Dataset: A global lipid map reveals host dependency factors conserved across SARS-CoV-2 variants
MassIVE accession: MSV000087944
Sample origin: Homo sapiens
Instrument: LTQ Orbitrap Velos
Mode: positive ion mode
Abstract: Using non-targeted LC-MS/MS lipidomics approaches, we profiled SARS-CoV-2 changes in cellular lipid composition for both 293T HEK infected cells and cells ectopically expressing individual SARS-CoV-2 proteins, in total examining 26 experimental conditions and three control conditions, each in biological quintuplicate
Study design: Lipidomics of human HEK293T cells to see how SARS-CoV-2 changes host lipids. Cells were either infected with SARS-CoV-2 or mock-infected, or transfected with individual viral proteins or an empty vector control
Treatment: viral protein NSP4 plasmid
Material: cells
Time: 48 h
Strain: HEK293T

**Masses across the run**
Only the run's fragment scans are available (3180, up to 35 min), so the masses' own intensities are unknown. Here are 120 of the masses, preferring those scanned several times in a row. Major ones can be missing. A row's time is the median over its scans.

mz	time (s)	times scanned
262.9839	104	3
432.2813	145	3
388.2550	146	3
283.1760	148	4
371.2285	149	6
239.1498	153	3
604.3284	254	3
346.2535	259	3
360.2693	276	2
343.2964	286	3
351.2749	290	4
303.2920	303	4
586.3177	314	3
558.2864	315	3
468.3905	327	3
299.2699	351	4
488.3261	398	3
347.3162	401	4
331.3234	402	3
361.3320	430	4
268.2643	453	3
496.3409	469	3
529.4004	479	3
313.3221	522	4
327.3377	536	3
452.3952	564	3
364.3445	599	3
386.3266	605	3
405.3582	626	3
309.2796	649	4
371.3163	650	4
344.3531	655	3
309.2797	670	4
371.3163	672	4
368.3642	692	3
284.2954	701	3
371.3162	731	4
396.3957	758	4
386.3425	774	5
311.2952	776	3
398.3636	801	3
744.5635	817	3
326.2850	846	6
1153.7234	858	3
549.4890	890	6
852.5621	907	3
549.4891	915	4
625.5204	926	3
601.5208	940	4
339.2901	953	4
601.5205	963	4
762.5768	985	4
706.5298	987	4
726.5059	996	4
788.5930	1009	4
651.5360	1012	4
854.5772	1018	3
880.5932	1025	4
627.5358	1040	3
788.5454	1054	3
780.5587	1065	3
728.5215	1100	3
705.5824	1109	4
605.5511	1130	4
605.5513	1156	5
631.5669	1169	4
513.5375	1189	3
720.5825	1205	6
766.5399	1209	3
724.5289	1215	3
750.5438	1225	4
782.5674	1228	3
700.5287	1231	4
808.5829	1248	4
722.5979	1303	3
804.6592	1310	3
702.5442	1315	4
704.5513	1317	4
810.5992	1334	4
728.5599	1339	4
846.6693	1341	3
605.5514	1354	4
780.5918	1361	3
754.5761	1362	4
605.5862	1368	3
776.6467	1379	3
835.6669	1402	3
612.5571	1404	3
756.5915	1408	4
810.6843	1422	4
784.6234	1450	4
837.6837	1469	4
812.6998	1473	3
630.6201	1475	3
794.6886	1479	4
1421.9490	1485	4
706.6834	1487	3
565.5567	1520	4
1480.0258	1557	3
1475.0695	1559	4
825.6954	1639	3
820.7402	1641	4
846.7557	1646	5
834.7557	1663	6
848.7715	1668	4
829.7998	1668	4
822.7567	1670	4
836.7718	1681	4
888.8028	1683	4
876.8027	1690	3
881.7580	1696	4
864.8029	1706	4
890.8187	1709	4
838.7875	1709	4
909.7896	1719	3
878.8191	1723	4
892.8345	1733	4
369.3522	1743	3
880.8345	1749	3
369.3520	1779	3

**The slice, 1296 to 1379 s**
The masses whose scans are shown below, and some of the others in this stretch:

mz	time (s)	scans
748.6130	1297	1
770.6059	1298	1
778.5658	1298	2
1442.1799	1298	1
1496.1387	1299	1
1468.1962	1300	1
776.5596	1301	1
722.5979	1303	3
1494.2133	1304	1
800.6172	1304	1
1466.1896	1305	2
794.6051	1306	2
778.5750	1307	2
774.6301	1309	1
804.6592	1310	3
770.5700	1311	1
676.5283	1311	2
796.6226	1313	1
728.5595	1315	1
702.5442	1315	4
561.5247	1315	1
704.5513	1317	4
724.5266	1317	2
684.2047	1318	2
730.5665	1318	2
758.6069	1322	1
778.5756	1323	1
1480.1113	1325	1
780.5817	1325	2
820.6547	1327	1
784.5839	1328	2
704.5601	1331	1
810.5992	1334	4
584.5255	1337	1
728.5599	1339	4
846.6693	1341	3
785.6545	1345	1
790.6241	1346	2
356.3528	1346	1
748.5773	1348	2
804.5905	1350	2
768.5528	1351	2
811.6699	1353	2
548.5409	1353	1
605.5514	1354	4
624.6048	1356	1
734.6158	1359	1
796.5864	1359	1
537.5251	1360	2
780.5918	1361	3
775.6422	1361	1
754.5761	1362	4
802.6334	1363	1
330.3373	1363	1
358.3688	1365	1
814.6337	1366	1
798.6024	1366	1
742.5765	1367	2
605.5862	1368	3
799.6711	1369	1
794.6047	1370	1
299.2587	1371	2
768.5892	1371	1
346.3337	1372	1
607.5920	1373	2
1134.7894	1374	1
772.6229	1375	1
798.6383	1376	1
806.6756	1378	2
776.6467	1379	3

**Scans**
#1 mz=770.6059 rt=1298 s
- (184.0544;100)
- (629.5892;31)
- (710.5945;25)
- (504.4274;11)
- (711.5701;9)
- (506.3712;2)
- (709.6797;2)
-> Ion formula C44H85NO7P+; adduct and structure open. A better scan would help confirm this. Much of the strong signal is not assigned to this ion.

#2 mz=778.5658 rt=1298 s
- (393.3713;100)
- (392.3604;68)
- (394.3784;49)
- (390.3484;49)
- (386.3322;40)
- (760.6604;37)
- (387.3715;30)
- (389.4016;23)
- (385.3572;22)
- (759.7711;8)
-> Ion formula probably C45H79NO7P+. What was isolated is the M+2 isotope of that ion.

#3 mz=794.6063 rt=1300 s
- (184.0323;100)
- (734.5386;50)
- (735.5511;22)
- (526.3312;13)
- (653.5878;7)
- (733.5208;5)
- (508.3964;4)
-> Ion C46H85NO7P+, likely [M+H]+ of C46H84NO7P; structure open. (p = 0.77).
Peak assignments:
  m/z 526.3312 C28H49NO6P+
  m/z 653.5878 C44H77O3+

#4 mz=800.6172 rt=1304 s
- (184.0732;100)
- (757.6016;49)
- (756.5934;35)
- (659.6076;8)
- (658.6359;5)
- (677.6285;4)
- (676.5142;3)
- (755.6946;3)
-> Ion formula C45H87NO8P+; adduct and structure open. A better scan would help confirm this. (p = 0.98).
Peak assignments:
  m/z 184.0732 C5H15NO4P+
  m/z 658.6359 C40H84NO5+
  m/z 756.5934 C43H83NO7P+ loss of C2H4O

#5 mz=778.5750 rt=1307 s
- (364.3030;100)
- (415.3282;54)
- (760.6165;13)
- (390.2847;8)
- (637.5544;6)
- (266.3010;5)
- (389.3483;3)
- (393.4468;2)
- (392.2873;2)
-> Ion formula probably C45H81NO7P+.

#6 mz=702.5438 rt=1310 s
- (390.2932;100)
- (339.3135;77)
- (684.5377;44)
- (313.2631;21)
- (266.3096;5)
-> Ion formula probably C39H77NO7P+. A better scan would help confirm this.

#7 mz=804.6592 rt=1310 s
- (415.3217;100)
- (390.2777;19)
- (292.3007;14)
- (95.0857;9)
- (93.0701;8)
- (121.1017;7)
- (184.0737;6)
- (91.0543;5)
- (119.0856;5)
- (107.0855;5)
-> Low-mass fragments fit 121.1017 C9H13+, 119.0856 C9H11+, 107.0855 C8H11+, 95.0857 C7H11+, 93.0701 C7H9+, 91.0543 C7H7+.

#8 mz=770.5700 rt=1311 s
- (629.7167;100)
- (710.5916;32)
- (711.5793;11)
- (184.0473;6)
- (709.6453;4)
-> Ion formula probably C43H81NO8P+. Much of the strong signal is not assigned to this ion.

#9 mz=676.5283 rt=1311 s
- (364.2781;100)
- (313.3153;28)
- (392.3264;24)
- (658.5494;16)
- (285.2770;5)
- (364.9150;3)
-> Likely the lipid PE O-32:1 (C37H74NO7P, [M+H]+). A better scan would help confirm this. (p = 0.76)

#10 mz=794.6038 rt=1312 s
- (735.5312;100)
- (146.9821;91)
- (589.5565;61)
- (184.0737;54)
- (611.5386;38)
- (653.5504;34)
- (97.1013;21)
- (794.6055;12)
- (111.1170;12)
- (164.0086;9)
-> Tentatively the lipid PC O-36:2 (C44H86NO7P, [M+Na]+). (p = 0.64).
Peak assignments:
  m/z 97.1013 C7H13+
  m/z 111.1170 C8H15+
  m/z 146.9821 C2H5NaO4P+
  m/z 164.0086 C2H8NNaO4P+
  m/z 589.5565 C39H73O3+
  m/z 611.5386 C39H72NaO3+
  m/z 735.5312 C41H77NaO7P+ loss of C3H9N
  m/z 794.6055 precursor

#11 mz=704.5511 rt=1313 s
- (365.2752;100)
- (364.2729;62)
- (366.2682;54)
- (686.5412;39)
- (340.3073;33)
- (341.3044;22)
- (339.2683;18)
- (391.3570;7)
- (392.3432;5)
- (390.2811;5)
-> Ion formula C39H77NO7P+; adduct and structure open. What was isolated is the M+2 isotope of that ion.

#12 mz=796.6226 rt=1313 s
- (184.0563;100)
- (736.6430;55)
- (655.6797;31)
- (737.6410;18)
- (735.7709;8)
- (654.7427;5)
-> Ion formula probably C46H87NO7P+. A better scan would help confirm this.

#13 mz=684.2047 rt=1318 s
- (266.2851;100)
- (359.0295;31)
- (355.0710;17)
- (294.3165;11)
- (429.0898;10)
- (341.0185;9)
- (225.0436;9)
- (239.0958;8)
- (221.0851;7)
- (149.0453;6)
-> Reads as siloxane background ion. (p = 0.95)

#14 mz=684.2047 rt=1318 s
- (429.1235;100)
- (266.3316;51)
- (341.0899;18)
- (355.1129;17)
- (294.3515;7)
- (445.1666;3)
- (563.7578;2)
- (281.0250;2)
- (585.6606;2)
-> Reads as siloxane background ion. A better scan would help confirm this. (p = 0.93)

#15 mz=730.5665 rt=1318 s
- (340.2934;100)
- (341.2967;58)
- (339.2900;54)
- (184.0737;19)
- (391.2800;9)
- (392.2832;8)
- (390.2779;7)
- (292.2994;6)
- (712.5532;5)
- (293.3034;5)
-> Ion formula probably C41H79NO7P+. What was isolated is the M+2 isotope of that ion. (p = 0.70)

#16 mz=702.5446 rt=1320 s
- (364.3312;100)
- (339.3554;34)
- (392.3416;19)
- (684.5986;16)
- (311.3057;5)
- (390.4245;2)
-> Ion formula probably C39H77NO7P+. A better scan would help confirm this.

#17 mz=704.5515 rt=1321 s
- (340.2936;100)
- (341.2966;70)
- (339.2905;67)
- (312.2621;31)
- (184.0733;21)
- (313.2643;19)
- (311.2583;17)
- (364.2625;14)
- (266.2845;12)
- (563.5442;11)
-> Unassigned.

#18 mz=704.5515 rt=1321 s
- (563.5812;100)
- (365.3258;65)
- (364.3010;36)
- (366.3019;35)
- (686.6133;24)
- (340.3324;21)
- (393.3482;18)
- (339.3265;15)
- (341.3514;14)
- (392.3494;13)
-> Ion formula probably C39H77NO7P+. What was isolated is the M+2 isotope of that ion.

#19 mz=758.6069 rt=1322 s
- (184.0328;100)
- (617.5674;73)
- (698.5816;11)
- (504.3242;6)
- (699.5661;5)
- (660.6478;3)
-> Ion formula probably C43H85NO7P+. A better scan would help confirm this.

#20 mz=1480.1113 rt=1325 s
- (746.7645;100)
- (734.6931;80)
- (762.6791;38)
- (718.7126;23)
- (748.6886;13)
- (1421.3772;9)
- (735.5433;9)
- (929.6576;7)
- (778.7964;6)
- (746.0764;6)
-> Ion formula probably C84H157N2O14P2+. Another ion of the same compound would help confirm this. Much of the strong signal is not assigned to this ion.

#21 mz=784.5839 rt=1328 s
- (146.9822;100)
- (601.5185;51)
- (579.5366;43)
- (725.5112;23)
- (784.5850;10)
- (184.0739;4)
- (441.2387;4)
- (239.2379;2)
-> Ion formula probably C42H84NNaO8P+. (p = 0.63). Likely class: Glycerophospholipids.
Peak assignments:
  m/z 146.9822 C2H5NaO4P+
  m/z 441.2387 C21H39NaO6P+
  m/z 579.5366 C37H71O4+
  m/z 725.5112 C39H75NaO8P+ loss of C3H9N
  m/z 784.5850 precursor

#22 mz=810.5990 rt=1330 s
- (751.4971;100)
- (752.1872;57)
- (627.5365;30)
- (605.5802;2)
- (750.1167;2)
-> Ion formula C44H86NNaO8P+; adduct and structure open. A better scan would help confirm this. Much of the strong signal is not assigned to this ion.

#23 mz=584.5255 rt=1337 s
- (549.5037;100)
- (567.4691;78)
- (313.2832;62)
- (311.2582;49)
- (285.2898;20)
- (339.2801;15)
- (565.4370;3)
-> Ion formula probably C35H70NO5+. Much of the strong signal is not assigned to this ion.

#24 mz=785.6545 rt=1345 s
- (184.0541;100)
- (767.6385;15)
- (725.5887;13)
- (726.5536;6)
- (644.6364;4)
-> Ion formula probably C45H90N2O6P+. Much of the strong signal is not assigned to this ion.

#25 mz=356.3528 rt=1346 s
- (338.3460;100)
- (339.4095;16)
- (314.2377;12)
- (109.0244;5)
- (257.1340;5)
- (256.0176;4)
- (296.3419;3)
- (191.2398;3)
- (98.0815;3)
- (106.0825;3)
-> Ion formula probably C22H46NO2+.

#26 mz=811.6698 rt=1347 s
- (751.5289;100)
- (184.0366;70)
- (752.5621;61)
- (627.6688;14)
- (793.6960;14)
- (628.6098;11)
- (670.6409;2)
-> Ion formula probably C47H92N2O6P+. A better scan would help confirm this. Much of the strong signal is not assigned to this ion.

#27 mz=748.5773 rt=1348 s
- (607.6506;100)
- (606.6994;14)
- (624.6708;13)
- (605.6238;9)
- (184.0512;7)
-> Ion formula probably C41H81NO8P+. What was isolated is the M+2 isotope of that ion.

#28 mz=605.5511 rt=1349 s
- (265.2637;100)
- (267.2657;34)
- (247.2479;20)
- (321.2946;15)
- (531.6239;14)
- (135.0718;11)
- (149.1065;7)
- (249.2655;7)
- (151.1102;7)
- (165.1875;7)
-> Ion formula probably C39H73O4+. Much of the strong signal is not assigned to this ion.

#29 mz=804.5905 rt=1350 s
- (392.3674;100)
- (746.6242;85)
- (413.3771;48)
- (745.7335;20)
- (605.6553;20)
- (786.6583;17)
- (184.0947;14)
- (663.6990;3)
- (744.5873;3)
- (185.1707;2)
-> Ion formula C47H83NO7P+; adduct and structure open. A better scan would help confirm this.

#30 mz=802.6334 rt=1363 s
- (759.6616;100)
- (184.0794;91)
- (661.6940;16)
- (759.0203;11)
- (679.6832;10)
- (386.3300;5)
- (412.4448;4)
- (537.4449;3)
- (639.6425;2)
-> Ion formula C45H89NO8P+; adduct and structure open. Much of the strong signal is not assigned to this ion.

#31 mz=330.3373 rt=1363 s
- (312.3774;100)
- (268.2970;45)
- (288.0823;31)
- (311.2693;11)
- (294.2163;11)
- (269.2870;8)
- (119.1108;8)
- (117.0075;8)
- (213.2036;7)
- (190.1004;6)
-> Ion formula probably C20H44NO2+. Much of the strong signal is not assigned to this ion.

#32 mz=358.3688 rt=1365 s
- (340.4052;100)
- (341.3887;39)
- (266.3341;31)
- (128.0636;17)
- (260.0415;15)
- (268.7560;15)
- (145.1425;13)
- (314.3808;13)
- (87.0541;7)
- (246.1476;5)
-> Ion formula probably C22H48NO2+. Much of the strong signal is not assigned to this ion.

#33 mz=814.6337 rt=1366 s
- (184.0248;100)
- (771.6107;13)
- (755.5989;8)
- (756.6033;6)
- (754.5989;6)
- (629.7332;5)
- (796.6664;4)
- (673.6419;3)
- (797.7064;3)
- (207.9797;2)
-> Ion C46H89NO8P+, likely [M+H]+ of C46H88NO8P; structure open. (p = 0.93). Likely class: Glycerophospholipids. A better scan would help confirm this.
Peak assignments:
  m/z 184.0248 C7H6NO5+
  m/z 755.5989 C44H84O7P+ loss of C2H5NO

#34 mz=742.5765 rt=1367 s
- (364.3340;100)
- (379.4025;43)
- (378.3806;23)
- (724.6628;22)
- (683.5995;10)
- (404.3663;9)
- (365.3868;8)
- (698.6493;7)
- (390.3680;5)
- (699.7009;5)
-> Ion C42H81NO7P+, likely [M+H]+ of C42H80NO7P; structure open. A better scan would help confirm this. (p = 0.89)

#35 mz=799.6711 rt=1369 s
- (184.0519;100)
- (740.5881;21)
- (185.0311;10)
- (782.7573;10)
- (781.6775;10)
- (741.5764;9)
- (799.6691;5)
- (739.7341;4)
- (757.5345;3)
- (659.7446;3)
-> Tentatively the lipid PE-Cer 44:2;O2 (C46H91N2O6P, [M+H]+). A better scan would help confirm this. (p = 0.69)

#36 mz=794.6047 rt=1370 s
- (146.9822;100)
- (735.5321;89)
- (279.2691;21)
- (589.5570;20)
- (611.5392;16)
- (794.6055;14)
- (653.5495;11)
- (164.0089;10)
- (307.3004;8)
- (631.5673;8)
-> Tentatively the lipid PC O-36:2 (C44H86NO7P, [M+Na]+). (p = 0.64).
Peak assignments:
  m/z 146.9822 C2H5NaO4P+
  m/z 164.0089 C2H8NNaO4P+
  m/z 279.2691 C19H35O+
  m/z 307.3004 C21H39O+
  m/z 589.5570 C39H73O3+
  m/z 631.5673 C41H75O4+
  m/z 735.5321 C41H77NaO7P+ loss of C3H9N
  m/z 794.6055 precursor

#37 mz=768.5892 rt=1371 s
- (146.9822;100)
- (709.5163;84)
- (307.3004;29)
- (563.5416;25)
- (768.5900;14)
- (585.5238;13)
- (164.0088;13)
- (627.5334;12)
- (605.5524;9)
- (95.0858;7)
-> Tentatively the lipid PC O-34:1 (C42H84NO7P, [M+Na]+). (p = 0.57).
Peak assignments:
  m/z 95.0858 C7H11+
  m/z 146.9822 C2H5NaO4P+
  m/z 164.0088 C2H8NNaO4P+
  m/z 307.3004 C21H39O+
  m/z 563.5416 C37H71O3+
  m/z 605.5524 C39H73O4+
  m/z 709.5163 C39H75NaO7P+ loss of C3H9N
  m/z 768.5900 precursor

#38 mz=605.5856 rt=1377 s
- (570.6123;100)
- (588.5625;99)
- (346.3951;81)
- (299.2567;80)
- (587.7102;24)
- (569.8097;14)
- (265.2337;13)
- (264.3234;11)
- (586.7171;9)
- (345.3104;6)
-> Reads as inorganic or metal-containing ion. A better scan would help confirm this. (p = 0.78)

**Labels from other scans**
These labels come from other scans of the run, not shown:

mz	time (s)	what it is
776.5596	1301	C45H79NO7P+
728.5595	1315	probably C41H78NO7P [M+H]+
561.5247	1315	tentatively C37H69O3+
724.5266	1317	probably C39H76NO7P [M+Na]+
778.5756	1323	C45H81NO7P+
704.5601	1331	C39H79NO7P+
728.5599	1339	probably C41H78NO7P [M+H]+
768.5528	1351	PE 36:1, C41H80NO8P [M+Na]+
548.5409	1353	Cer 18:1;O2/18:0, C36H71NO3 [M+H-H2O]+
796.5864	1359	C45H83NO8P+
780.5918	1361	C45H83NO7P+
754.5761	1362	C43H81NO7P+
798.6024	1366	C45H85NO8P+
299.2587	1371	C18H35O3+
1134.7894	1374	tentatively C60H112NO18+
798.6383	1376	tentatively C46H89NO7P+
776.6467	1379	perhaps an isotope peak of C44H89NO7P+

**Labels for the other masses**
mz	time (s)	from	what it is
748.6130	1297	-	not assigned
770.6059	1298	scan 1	probably C44H85NO7P+ (the spectrum may be mixed)
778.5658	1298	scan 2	perhaps an isotope peak of C45H79NO7P+
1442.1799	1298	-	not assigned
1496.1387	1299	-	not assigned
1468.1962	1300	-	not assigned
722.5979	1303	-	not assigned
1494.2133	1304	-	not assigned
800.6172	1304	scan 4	probably C45H87NO8P+
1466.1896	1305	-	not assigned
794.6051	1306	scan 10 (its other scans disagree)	tentatively PC O-36:2, C44H86NO7P [M+Na]+
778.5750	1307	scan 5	tentatively C45H81NO7P+
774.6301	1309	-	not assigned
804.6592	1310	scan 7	not assigned
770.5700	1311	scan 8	tentatively C43H81NO8P+ (the spectrum may be mixed)
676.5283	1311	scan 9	likely PE O-32:1, C37H74NO7P [M+H]+
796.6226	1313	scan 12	tentatively C46H87NO7P+
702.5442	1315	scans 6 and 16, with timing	probably [M+H]+ of the molecule that gives 724.5266 (C39H76NO7P)
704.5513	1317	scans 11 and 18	perhaps an isotope peak of C39H77NO7P+
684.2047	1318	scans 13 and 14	probably a siloxane background ion
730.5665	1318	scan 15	perhaps an isotope peak of C41H79NO7P+
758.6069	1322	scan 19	tentatively C43H85NO7P+
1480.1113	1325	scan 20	tentatively C84H157N2O14P2+ (the spectrum may be mixed)
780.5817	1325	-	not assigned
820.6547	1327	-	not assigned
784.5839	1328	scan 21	tentatively C42H84NNaO8P+
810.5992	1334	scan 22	probably C44H86NNaO8P+ (the spectrum may be mixed)
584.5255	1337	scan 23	tentatively C35H70NO5+ (the spectrum may be mixed)
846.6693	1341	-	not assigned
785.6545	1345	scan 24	tentatively C45H90N2O6P+ (the spectrum may be mixed)
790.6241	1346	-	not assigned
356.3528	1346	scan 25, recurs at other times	tentatively C22H46NO2+ (perhaps background, or a peak's tail)
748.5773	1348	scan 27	perhaps an isotope peak of C41H81NO8P+
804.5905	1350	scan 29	probably C47H83NO7P+
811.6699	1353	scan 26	tentatively C47H92N2O6P+ (the spectrum may be mixed)
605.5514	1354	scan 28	tentatively C39H73O4+ (the spectrum may be mixed)
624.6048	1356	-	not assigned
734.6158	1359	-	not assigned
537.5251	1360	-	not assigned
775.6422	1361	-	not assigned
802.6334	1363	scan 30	probably C45H89NO8P+ (the spectrum may be mixed)
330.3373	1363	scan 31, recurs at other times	tentatively C20H44NO2+ (the spectrum may be mixed) (perhaps background, or a peak's tail)
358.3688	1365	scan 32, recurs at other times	tentatively C22H48NO2+ (the spectrum may be mixed) (perhaps background, or a peak's tail)
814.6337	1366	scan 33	probably C46H88NO8P [M+H]+
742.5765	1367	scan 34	probably C42H80NO7P [M+H]+
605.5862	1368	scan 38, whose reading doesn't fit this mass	not assigned
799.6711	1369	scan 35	tentatively PE-Cer 44:2;O2, C46H91N2O6P [M+H]+
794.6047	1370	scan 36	tentatively PC O-36:2, C44H86NO7P [M+Na]+
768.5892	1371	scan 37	tentatively PC O-34:1, C42H84NO7P [M+Na]+
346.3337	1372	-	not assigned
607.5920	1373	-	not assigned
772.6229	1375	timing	probably [M+H]+ of the molecule that gives 794.6047 (tentatively PC O-36:2)
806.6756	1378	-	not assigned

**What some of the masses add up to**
- At 1317 s, 2 masses probably come from one molecule, C39H76NO7P: 724.5266 [M+Na]+ and 702.5442 [M+H]+.
- At 1370 s, 2 masses probably come from one molecule, tentatively PC O-36:2 (C44H86NO7P): 794.6047 [M+Na]+ and 772.6229 [M+H]+.